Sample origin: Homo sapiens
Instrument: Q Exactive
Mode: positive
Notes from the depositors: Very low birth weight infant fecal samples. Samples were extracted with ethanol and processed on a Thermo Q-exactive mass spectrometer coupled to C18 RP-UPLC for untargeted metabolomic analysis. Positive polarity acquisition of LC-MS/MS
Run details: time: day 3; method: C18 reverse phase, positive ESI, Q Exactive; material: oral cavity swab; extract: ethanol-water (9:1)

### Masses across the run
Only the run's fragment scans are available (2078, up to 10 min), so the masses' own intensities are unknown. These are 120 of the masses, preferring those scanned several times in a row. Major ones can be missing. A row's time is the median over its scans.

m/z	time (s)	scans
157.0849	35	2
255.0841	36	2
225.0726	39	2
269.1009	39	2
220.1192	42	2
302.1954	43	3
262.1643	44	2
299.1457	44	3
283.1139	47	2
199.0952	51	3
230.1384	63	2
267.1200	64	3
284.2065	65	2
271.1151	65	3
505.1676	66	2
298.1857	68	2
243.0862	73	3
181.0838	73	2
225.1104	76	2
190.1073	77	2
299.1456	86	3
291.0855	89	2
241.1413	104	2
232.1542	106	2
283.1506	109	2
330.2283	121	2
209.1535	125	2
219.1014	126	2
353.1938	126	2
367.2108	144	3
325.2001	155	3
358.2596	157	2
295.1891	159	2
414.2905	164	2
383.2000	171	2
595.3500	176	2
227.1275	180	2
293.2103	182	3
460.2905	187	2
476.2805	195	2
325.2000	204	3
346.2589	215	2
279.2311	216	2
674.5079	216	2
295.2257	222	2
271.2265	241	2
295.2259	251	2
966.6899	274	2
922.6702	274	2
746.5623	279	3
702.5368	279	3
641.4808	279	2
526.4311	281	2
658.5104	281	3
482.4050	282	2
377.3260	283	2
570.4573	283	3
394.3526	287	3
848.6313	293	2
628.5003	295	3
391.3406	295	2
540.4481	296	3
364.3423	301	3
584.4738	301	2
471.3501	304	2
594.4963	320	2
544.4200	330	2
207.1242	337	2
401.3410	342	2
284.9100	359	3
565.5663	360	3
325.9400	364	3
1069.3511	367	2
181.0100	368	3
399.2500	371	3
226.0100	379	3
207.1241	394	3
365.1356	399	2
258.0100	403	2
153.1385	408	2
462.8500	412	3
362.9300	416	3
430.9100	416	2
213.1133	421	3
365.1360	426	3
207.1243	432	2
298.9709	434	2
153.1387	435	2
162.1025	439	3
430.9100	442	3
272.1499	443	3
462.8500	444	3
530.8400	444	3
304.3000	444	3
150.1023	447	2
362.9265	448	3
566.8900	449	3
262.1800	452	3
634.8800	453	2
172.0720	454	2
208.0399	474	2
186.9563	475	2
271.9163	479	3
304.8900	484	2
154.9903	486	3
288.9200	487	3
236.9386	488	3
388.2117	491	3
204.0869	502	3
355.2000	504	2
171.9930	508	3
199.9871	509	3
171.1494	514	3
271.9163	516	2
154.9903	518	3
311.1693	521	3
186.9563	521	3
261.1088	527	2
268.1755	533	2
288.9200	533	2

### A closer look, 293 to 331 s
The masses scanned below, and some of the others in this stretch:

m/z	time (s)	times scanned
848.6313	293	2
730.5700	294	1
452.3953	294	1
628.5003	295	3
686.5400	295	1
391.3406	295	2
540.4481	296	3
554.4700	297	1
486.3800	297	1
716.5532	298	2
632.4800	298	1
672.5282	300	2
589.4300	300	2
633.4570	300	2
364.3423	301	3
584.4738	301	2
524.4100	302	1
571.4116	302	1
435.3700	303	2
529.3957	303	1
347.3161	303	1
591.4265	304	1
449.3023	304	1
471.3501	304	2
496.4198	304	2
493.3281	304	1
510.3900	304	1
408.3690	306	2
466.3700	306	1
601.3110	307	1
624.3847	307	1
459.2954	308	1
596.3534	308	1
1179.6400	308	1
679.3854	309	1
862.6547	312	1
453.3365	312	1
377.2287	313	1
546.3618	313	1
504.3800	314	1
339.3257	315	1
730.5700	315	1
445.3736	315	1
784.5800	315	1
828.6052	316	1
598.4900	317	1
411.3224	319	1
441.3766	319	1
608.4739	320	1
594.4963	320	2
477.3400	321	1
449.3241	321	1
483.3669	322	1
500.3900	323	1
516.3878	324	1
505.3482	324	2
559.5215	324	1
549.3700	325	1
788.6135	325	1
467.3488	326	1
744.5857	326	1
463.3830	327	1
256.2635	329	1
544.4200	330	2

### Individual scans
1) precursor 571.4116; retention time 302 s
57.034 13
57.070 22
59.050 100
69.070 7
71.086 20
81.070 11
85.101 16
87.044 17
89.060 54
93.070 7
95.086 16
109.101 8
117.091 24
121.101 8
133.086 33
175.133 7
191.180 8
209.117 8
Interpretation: Low-mass fragments fit 121.101 C9H13+, 109.101 C8H13+, 95.086 C7H11+, 93.070 C7H9+, 89.060 C4H9O2+, 87.044 C4H7O2+, 85.101 C6H13+, 81.070 C6H9+, 71.086 C5H11+, 69.070 C5H9+, 59.050 C3H7O+, 57.070 C4H9+, 57.034 C3H5O+. Formula: undetermined. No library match.

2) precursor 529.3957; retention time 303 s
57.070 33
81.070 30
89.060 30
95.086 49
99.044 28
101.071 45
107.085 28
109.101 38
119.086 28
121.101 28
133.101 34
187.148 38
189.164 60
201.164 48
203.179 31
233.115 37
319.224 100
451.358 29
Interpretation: Low-mass fragments fit 133.101 C10H13+, 121.101 C9H13+, 119.086 C9H11+, 109.101 C8H13+, 107.085 C8H11+, 101.071 C4H9N2O+, 95.086 C7H11+, 89.060 C4H9O2+, 81.070 C6H9+, 57.070 C4H9+. Tentative formulas, best first: C27H53N4O6+ 0.14. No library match.

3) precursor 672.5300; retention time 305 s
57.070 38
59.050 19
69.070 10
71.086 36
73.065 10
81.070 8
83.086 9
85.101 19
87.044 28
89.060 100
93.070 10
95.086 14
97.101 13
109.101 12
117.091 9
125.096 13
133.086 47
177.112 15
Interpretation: [M+NH4]+ of C34H70O11; a weak lead is CCCCCCCCCCCCCCOCCOCCOCCOCCOCCOCCOCCOCCOCCOCCO or something close to it.
Structure candidates for C34H70O11 [M+NH4]+, most likely first: CCCCCCCCCCCCCCOCCOCCOCCOCCOCCOCCOCCOCCOCCOCCO, p=0.22; CCCCCCCCCCCCOCC(C)OCC(C)OCCOCCOCCOCCOCCOCCOCCOCCO (in silico), p=0.04; something else, p=0.74
Fragment ions: 177.112 C8H17O4+; 133.086 C6H13O3+; 125.096 C8H13O+; 117.091 C6H13O2+; 109.101 C8H13+; 97.101 C7H13+; 95.086 C7H11+; 93.070 C7H9+; 89.060 C4H9O2+; 87.044 C4H7O2+; 85.101 C6H13+; 83.086 C6H11+; 81.070 C6H9+; 73.065 C4H9O+; 71.086 C5H11+; 69.070 C5H9+; 59.050 C3H7O+; 57.070 C4H9+

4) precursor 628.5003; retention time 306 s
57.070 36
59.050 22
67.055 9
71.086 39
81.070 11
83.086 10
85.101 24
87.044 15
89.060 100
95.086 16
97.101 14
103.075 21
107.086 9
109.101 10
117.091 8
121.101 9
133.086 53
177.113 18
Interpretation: Ion C32H70NO10+, likely [M+NH4]+ of C32H66O10; structure open. Class: Organooxygen compounds.
Structure candidates for C32H66O10 [M+NH4]+, most likely first: CCCCCCCCCCCCCCOCCOCCOCCOCCOCCOCCOCCOCCOCCO, p=0.50; something else, p=0.50
Fragment ions: 177.113 C8H17O4+; 133.086 C6H13O3+; 121.101 C9H13+; 117.091 C6H13O2+; 109.101 C8H13+; 107.086 C8H11+; 103.075 C5H11O2+; 97.101 C7H13+; 95.086 C7H11+; 89.060 C4H9O2+; 87.044 C4H7O2+; 85.101 C6H13+; 83.086 C6H11+; 81.070 C6H9+; 71.086 C5H11+; 67.055 C5H7+; 59.050 C3H7O+; 57.070 C4H9+

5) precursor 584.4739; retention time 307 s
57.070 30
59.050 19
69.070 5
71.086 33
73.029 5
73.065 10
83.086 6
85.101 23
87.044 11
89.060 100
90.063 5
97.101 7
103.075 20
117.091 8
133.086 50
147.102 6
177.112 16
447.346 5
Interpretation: [M+NH4]+ of C30H62O9; a weak lead is CCCCCCCCCCCCCCOCCOCCOCCOCCOCCOCCOCCOCCO or something close to it. Class: Organooxygen compounds.
Fragment ions: 177.112 C8H17O4+; 147.102 C7H15O3+; 133.086 C6H13O3+; 117.091 C6H13O2+; 103.075 C5H11O2+; 97.101 C7H13+; 89.060 C4H9O2+; 87.044 C4H7O2+; 85.101 C6H13+; 83.086 C6H11+; 73.065 C4H9O+; 73.029 C3H5O2+; 71.086 C5H11+; 69.070 C5H9+; 59.050 C3H7O+; 57.070 C4H9+

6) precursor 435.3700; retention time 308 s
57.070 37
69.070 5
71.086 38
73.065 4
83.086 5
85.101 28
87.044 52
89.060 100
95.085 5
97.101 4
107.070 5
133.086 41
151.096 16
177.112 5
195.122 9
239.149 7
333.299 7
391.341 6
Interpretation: [M+H]+ of C24H50O6; a weak lead is CCCCCCCCCCCCCCOCCOCCOCCOCCOCCO or something close to it. Class: Organooxygen compounds.
Fragment ions: 391.341 C22H47O5+ (loss of C2H4O); 333.299 C19H41O4+; 239.149 C10H23O6+; 195.122 C8H19O5+; 151.096 C6H15O4+; 107.070 C4H11O3+; 97.101 C7H13+; 95.085 C7H11+; 87.044 C4H7O2+; 85.101 C6H13+; 83.086 C6H11+; 71.086 C5H11+; 69.070 C5H9+; 57.070 C4H9+

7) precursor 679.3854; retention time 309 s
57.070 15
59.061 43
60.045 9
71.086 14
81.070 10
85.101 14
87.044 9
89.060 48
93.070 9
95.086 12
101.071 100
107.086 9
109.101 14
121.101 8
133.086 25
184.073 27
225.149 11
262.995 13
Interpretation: Low-mass fragments fit 121.101 C9H13+, 109.101 C8H13+, 107.086 C8H11+, 101.071 C4H9N2O+, 95.086 C7H11+, 93.070 C7H9+, 89.060 C4H9O2+, 87.044 C4H7O2+, 85.101 C6H13+, 81.070 C6H9+, 71.086 C5H11+, 60.045 C2H6NO+, 59.061 C2H7N2+, 57.070 C4H9+. Formula: undetermined. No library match.

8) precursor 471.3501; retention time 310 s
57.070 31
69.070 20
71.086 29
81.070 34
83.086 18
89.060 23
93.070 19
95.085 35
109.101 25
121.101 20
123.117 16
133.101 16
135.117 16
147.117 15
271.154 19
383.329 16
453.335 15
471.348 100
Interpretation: Low-mass fragments fit 147.117 C11H15+, 135.117 C10H15+, 133.101 C10H13+, 123.117 C9H15+, 121.101 C9H13+, 109.101 C8H13+, 95.085 C7H11+, 93.070 C7H9+, 89.060 C4H9O2+, 83.086 C6H11+, 81.070 C6H9+, 71.086 C5H11+, 69.070 C5H9+, 57.070 C4H9+. Formula: undetermined. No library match.

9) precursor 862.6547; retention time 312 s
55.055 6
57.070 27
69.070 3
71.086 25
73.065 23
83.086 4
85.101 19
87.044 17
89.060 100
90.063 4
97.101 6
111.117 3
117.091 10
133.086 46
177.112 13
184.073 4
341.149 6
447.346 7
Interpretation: Low-mass fragments fit 97.101 C7H13+, 89.060 C4H9O2+, 87.044 C4H7O2+, 85.101 C6H13+, 73.065 C4H9O+, 71.086 C5H11+, 57.070 C4H9+, 55.055 C4H7+. Formula: undetermined. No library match.

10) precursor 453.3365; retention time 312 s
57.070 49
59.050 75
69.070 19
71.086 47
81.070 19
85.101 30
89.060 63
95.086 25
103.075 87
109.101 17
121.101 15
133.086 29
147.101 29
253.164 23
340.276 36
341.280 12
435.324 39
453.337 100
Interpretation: Tentative composition C30H45O3+. A better scan would help confirm this.
Fragment ions: 453.337 C30H45O3+ (precursor); 435.324 C30H43O2+ (loss of H2O); 340.276 C24H36O+•; 147.101 C7H15O3+; 121.101 C9H13+; 109.101 C8H13+; 103.075 C5H11O2+; 95.086 C7H11+; 85.101 C6H13+; 81.070 C6H9+; 71.086 C5H11+; 69.070 C5H9+; 59.050 C3H7O+; 57.070 C4H9+

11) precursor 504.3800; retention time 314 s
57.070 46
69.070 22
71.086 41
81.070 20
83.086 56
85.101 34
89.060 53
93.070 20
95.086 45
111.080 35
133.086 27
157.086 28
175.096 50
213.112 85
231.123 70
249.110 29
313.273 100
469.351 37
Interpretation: Low-mass fragments fit 95.086 C7H11+, 93.070 C7H9+, 89.060 C4H9O2+, 85.101 C6H13+, 83.086 C6H11+, 81.070 C6H9+, 71.086 C5H11+, 69.070 C5H9+, 57.070 C4H9+. Formula: undetermined. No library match.

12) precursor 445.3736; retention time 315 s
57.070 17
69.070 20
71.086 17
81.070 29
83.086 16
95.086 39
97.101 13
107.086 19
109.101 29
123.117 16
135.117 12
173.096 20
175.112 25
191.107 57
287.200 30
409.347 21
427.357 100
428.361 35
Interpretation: Low-mass fragments fit 135.117 C10H15+, 123.117 C9H15+, 109.101 C8H13+, 107.086 C8H11+, 97.101 C7H13+, 95.086 C7H11+, 83.086 C6H11+, 81.070 C6H9+, 71.086 C5H11+, 69.070 C5H9+, 57.070 C4H9+. Formula: undetermined. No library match.

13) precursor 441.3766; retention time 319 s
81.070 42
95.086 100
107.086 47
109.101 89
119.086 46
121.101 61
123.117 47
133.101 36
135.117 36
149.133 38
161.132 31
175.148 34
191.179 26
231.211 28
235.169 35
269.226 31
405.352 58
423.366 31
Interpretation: Precursor loses H2O to 423.366. Low-mass fragments fit 161.132 C12H17+, 149.133 C11H17+, 135.117 C10H15+, 133.101 C10H13+, 123.117 C9H15+, 121.101 C9H13+, 119.086 C9H11+, 109.101 C8H13+, 107.086 C8H11+, 95.086 C7H11+, 81.070 C6H9+. Formula: undetermined. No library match.

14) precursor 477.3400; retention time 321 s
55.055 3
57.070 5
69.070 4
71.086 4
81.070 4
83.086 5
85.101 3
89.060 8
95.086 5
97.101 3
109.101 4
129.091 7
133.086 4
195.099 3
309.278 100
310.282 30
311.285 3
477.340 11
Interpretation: Low-mass fragments fit 89.060 C4H9O2+, 57.070 C4H9+. Formula: undetermined. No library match.

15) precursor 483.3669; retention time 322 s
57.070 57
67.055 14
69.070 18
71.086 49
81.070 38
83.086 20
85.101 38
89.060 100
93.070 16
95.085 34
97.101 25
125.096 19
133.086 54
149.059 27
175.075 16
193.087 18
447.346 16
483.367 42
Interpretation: Tentative composition C28H51O6+. Another ion of the same compound would help confirm this.
Fragment ions: 483.367 C28H51O6+ (precursor); 447.346 C28H47O4+ (loss of 2 H2O); 193.087 C11H13O3+; 175.075 C11H11O2+; 149.059 C9H9O2+; 125.096 C8H13O+; 97.101 C7H13+; 95.085 C7H11+; 93.070 C7H9+; 85.101 C6H13+; 83.086 C6H11+; 81.070 C6H9+; 71.086 C5H11+; 69.070 C5H9+; 67.055 C5H7+; 57.070 C4H9+

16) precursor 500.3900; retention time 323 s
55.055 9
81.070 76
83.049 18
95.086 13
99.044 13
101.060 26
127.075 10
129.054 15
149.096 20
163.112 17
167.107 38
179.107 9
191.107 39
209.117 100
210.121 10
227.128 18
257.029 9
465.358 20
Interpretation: Low-mass fragments fit 95.086 C7H11+, 81.070 C6H9+, 55.055 C4H7+. Formula: undetermined. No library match.

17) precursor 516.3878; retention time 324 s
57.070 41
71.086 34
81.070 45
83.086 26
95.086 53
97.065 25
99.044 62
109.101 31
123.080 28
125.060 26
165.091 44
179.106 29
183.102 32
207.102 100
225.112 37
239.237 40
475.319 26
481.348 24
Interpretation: Ion C28H54NO7+, likely [M+NH4]+ of C28H50O7; structure open.
Fragment ions: 239.237 C16H31O+; 225.112 C12H17O4+; 207.102 C12H15O3+; 183.102 C10H15O3+; 179.106 C11H15O2+; 165.091 C10H13O2+; 125.060 C7H9O2+; 123.080 C8H11O+; 109.101 C8H13+; 99.044 C5H7O2+; 97.065 C6H9O+; 95.086 C7H11+; 83.086 C6H11+; 81.070 C6H9+; 71.086 C5H11+; 57.070 C4H9+

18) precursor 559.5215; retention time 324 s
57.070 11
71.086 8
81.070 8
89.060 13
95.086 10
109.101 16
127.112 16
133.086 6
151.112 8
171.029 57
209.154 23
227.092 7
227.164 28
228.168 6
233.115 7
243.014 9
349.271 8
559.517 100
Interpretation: Low-mass fragments fit 109.101 C8H13+, 95.086 C7H11+, 89.060 C4H9O2+, 81.070 C6H9+, 71.086 C5H11+, 57.070 C4H9+. Formula: undetermined. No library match.

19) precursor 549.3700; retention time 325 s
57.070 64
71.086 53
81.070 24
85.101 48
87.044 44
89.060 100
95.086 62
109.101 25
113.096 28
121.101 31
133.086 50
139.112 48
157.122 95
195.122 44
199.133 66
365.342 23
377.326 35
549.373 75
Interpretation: Low-mass fragments fit 121.101 C9H13+, 109.101 C8H13+, 95.086 C7H11+, 89.060 C4H9O2+, 87.044 C4H7O2+, 85.101 C6H13+, 81.070 C6H9+, 71.086 C5H11+, 57.070 C4H9+. Formula: undetermined. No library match.

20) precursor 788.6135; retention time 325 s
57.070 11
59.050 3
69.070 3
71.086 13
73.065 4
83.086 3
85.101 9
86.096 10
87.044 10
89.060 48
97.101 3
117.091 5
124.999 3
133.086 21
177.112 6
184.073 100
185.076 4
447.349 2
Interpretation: [M+H]+ of PC 36:1, C44H86NO8P (rule-based lipid annotation).
Fragment ions: 184.073 C5H15NO4P+; 117.091 C6H13O2+; 87.044 C4H7O2+; 86.096 C5H12N+; 85.101 C6H13+; 73.065 C4H9O+; 71.086 C5H11+; 57.070 C4H9+

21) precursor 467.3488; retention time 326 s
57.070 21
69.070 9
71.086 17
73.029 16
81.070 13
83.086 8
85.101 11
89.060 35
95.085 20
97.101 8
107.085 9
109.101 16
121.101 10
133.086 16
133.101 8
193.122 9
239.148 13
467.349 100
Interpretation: Tentative composition C29H48NaO3+. Another ion of the same compound would help confirm this.
Fragment ions: 467.349 C29H48NaO3+ (precursor); 193.122 C12H17O2+; 133.101 C10H13+; 121.101 C9H13+; 109.101 C8H13+; 107.085 C8H11+; 97.101 C7H13+; 95.085 C7H11+; 85.101 C6H13+; 83.086 C6H11+; 81.070 C6H9+; 73.029 C3H5O2+; 71.086 C5H11+; 69.070 C5H9+; 57.070 C4H9+

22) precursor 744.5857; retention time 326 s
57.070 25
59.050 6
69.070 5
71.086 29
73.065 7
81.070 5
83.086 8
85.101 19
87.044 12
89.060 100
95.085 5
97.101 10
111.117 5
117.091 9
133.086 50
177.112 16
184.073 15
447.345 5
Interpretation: [M+NH4]+ of C38H78O12; a weak lead is CCCCCCCCCCCCCCCCOCCOCCOCCOCCOCCOCCOCCOCCOCCOCCOCCO or something close to it.
Fragment ions: 177.112 C8H17O4+; 133.086 C6H13O3+; 117.091 C6H13O2+; 111.117 C8H15+; 97.101 C7H13+; 95.085 C7H11+; 89.060 C4H9O2+; 87.044 C4H7O2+; 85.101 C6H13+; 83.086 C6H11+; 81.070 C6H9+; 73.065 C4H9O+; 71.086 C5H11+; 69.070 C5H9+; 59.050 C3H7O+; 57.070 C4H9+

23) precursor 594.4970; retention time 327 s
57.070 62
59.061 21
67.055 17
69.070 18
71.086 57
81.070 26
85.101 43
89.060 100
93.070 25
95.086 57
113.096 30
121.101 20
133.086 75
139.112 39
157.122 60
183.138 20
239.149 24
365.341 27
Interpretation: Tentative composition C32H68NO8+. Another ion of the same compound would help confirm this.
Fragment ions: 239.149 C10H23O6+; 183.138 C11H19O2+; 157.122 C9H17O2+; 139.112 C9H15O+; 121.101 C9H13+; 113.096 C7H13O+; 95.086 C7H11+; 93.070 C7H9+; 85.101 C6H13+; 81.070 C6H9+; 71.086 C5H11+; 69.070 C5H9+; 67.055 C5H7+; 57.070 C4H9+

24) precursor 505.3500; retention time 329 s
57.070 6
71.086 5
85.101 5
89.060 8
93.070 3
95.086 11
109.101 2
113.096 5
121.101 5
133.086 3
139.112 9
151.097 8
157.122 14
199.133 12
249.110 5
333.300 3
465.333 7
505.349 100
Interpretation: Tentative composition C30H49O6+. A better scan would help confirm this.
Fragment ions: 505.349 C30H49O6+ (precursor); 333.300 C19H41O4+; 199.133 C11H19O3+; 157.122 C9H17O2+; 151.097 C6H15O4+; 139.112 C9H15O+; 121.101 C9H13+; 113.096 C7H13O+; 109.101 C8H13+; 95.086 C7H11+; 93.070 C7H9+; 85.101 C6H13+; 71.086 C5H11+; 57.070 C4H9+

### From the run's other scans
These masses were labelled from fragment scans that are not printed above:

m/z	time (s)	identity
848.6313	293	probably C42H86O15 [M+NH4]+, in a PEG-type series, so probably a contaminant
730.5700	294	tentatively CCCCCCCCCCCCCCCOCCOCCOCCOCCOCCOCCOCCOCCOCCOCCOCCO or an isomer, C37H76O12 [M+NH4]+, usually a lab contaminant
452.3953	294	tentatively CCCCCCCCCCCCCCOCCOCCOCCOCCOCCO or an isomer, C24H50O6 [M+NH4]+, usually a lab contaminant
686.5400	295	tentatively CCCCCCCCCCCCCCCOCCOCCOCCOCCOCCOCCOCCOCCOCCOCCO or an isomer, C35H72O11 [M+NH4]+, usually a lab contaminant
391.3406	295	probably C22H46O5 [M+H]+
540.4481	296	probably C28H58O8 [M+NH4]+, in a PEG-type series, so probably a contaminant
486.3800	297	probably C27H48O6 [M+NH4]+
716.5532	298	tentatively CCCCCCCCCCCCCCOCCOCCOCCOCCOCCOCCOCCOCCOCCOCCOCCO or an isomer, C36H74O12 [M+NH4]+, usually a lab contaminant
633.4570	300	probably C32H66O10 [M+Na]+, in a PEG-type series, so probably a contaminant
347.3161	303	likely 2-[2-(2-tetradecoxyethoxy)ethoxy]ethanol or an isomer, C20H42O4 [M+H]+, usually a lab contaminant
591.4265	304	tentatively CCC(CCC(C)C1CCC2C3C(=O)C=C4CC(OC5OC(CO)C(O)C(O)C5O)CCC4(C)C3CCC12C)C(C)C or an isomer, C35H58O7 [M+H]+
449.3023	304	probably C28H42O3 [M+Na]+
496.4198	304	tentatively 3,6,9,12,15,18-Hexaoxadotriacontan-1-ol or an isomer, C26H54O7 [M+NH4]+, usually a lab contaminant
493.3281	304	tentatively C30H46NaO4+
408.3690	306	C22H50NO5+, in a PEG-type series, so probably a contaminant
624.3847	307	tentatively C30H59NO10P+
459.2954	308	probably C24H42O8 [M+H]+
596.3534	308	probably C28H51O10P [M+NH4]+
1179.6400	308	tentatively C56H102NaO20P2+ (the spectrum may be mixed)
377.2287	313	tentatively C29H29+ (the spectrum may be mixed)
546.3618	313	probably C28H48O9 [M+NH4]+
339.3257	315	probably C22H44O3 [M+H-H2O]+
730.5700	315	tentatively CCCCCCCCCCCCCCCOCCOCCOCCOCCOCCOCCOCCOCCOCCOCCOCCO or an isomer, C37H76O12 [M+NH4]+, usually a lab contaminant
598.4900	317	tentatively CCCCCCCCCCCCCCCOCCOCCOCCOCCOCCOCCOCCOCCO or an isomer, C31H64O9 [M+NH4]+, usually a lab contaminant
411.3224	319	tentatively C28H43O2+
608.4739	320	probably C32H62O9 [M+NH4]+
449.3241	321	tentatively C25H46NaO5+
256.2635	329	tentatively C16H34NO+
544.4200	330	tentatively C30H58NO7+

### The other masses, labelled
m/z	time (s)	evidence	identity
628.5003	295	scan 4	probably C32H66O10 [M+NH4]+, in a PEG-type series, so probably a contaminant
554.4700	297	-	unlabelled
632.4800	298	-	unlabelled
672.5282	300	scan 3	tentatively CCCCCCCCCCCCCCOCCOCCOCCOCCOCCOCCOCCOCCOCCOCCO or an isomer, C34H70O11 [M+NH4]+, usually a lab contaminant
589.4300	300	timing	probably [M+Na]+ of the molecule that gives 584.4738 (tentatively CCCCCCCCCCCCCCOCCOCCOCCOCCOCCOCCOCCOCCO or an isomer), usually a lab contaminant
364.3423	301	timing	probably [M+NH4]+ of the molecule that gives 347.3161 (likely 2-[2-(2-tetradecoxyethoxy)ethoxy]ethanol or an isomer), usually a lab contaminant
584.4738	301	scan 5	tentatively CCCCCCCCCCCCCCOCCOCCOCCOCCOCCOCCOCCOCCO or an isomer, C30H62O9 [M+NH4]+, usually a lab contaminant
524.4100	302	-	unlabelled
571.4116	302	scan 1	unlabelled
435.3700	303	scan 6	tentatively CCCCCCCCCCCCCCOCCOCCOCCOCCOCCO or an isomer, C24H50O6 [M+H]+, usually a lab contaminant
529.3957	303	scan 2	unlabelled
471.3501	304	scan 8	unlabelled
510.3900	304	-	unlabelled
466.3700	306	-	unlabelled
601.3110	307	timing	probably [M+Na]+ of the molecule that gives 596.3534 (C28H51O10P)
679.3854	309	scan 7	unlabelled
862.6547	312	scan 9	unlabelled
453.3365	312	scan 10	tentatively C30H45O3+
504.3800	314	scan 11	unlabelled
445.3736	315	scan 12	unlabelled
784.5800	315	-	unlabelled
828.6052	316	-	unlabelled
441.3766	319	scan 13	unlabelled
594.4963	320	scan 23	tentatively C32H68NO8+
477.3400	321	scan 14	unlabelled
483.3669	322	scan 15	tentatively C28H51O6+
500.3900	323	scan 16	unlabelled
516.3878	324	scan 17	probably C28H50O7 [M+NH4]+
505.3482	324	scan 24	tentatively C30H49O6+
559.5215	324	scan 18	unlabelled
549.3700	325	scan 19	unlabelled
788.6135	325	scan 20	PC 36:1, C44H86NO8P [M+H]+
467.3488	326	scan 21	tentatively C29H48NaO3+
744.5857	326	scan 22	tentatively CCCCCCCCCCCCCCCCOCCOCCOCCOCCOCCOCCOCCOCCOCCOCCOCCO or an isomer, C38H78O12 [M+NH4]+, usually a lab contaminant
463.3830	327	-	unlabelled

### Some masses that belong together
- At 301 s, 2 masses probably come from one molecule, tentatively CCCCCCCCCCCCCCOCCOCCOCCOCCOCCOCCOCCOCCO or an isomer (C30H62O9), usually a lab contaminant: 584.4738 [M+NH4]+ and 589.4300 [M+Na]+.
- At 303 s, 2 masses probably come from one molecule, likely 2-[2-(2-tetradecoxyethoxy)ethoxy]ethanol or an isomer (C20H42O4), usually a lab contaminant: 347.3161 [M+H]+ and 364.3423 [M+NH4]+.
- At 308 s, 2 masses probably come from one molecule, C28H51O10P: 596.3534 [M+NH4]+ and 601.3110 [M+Na]+.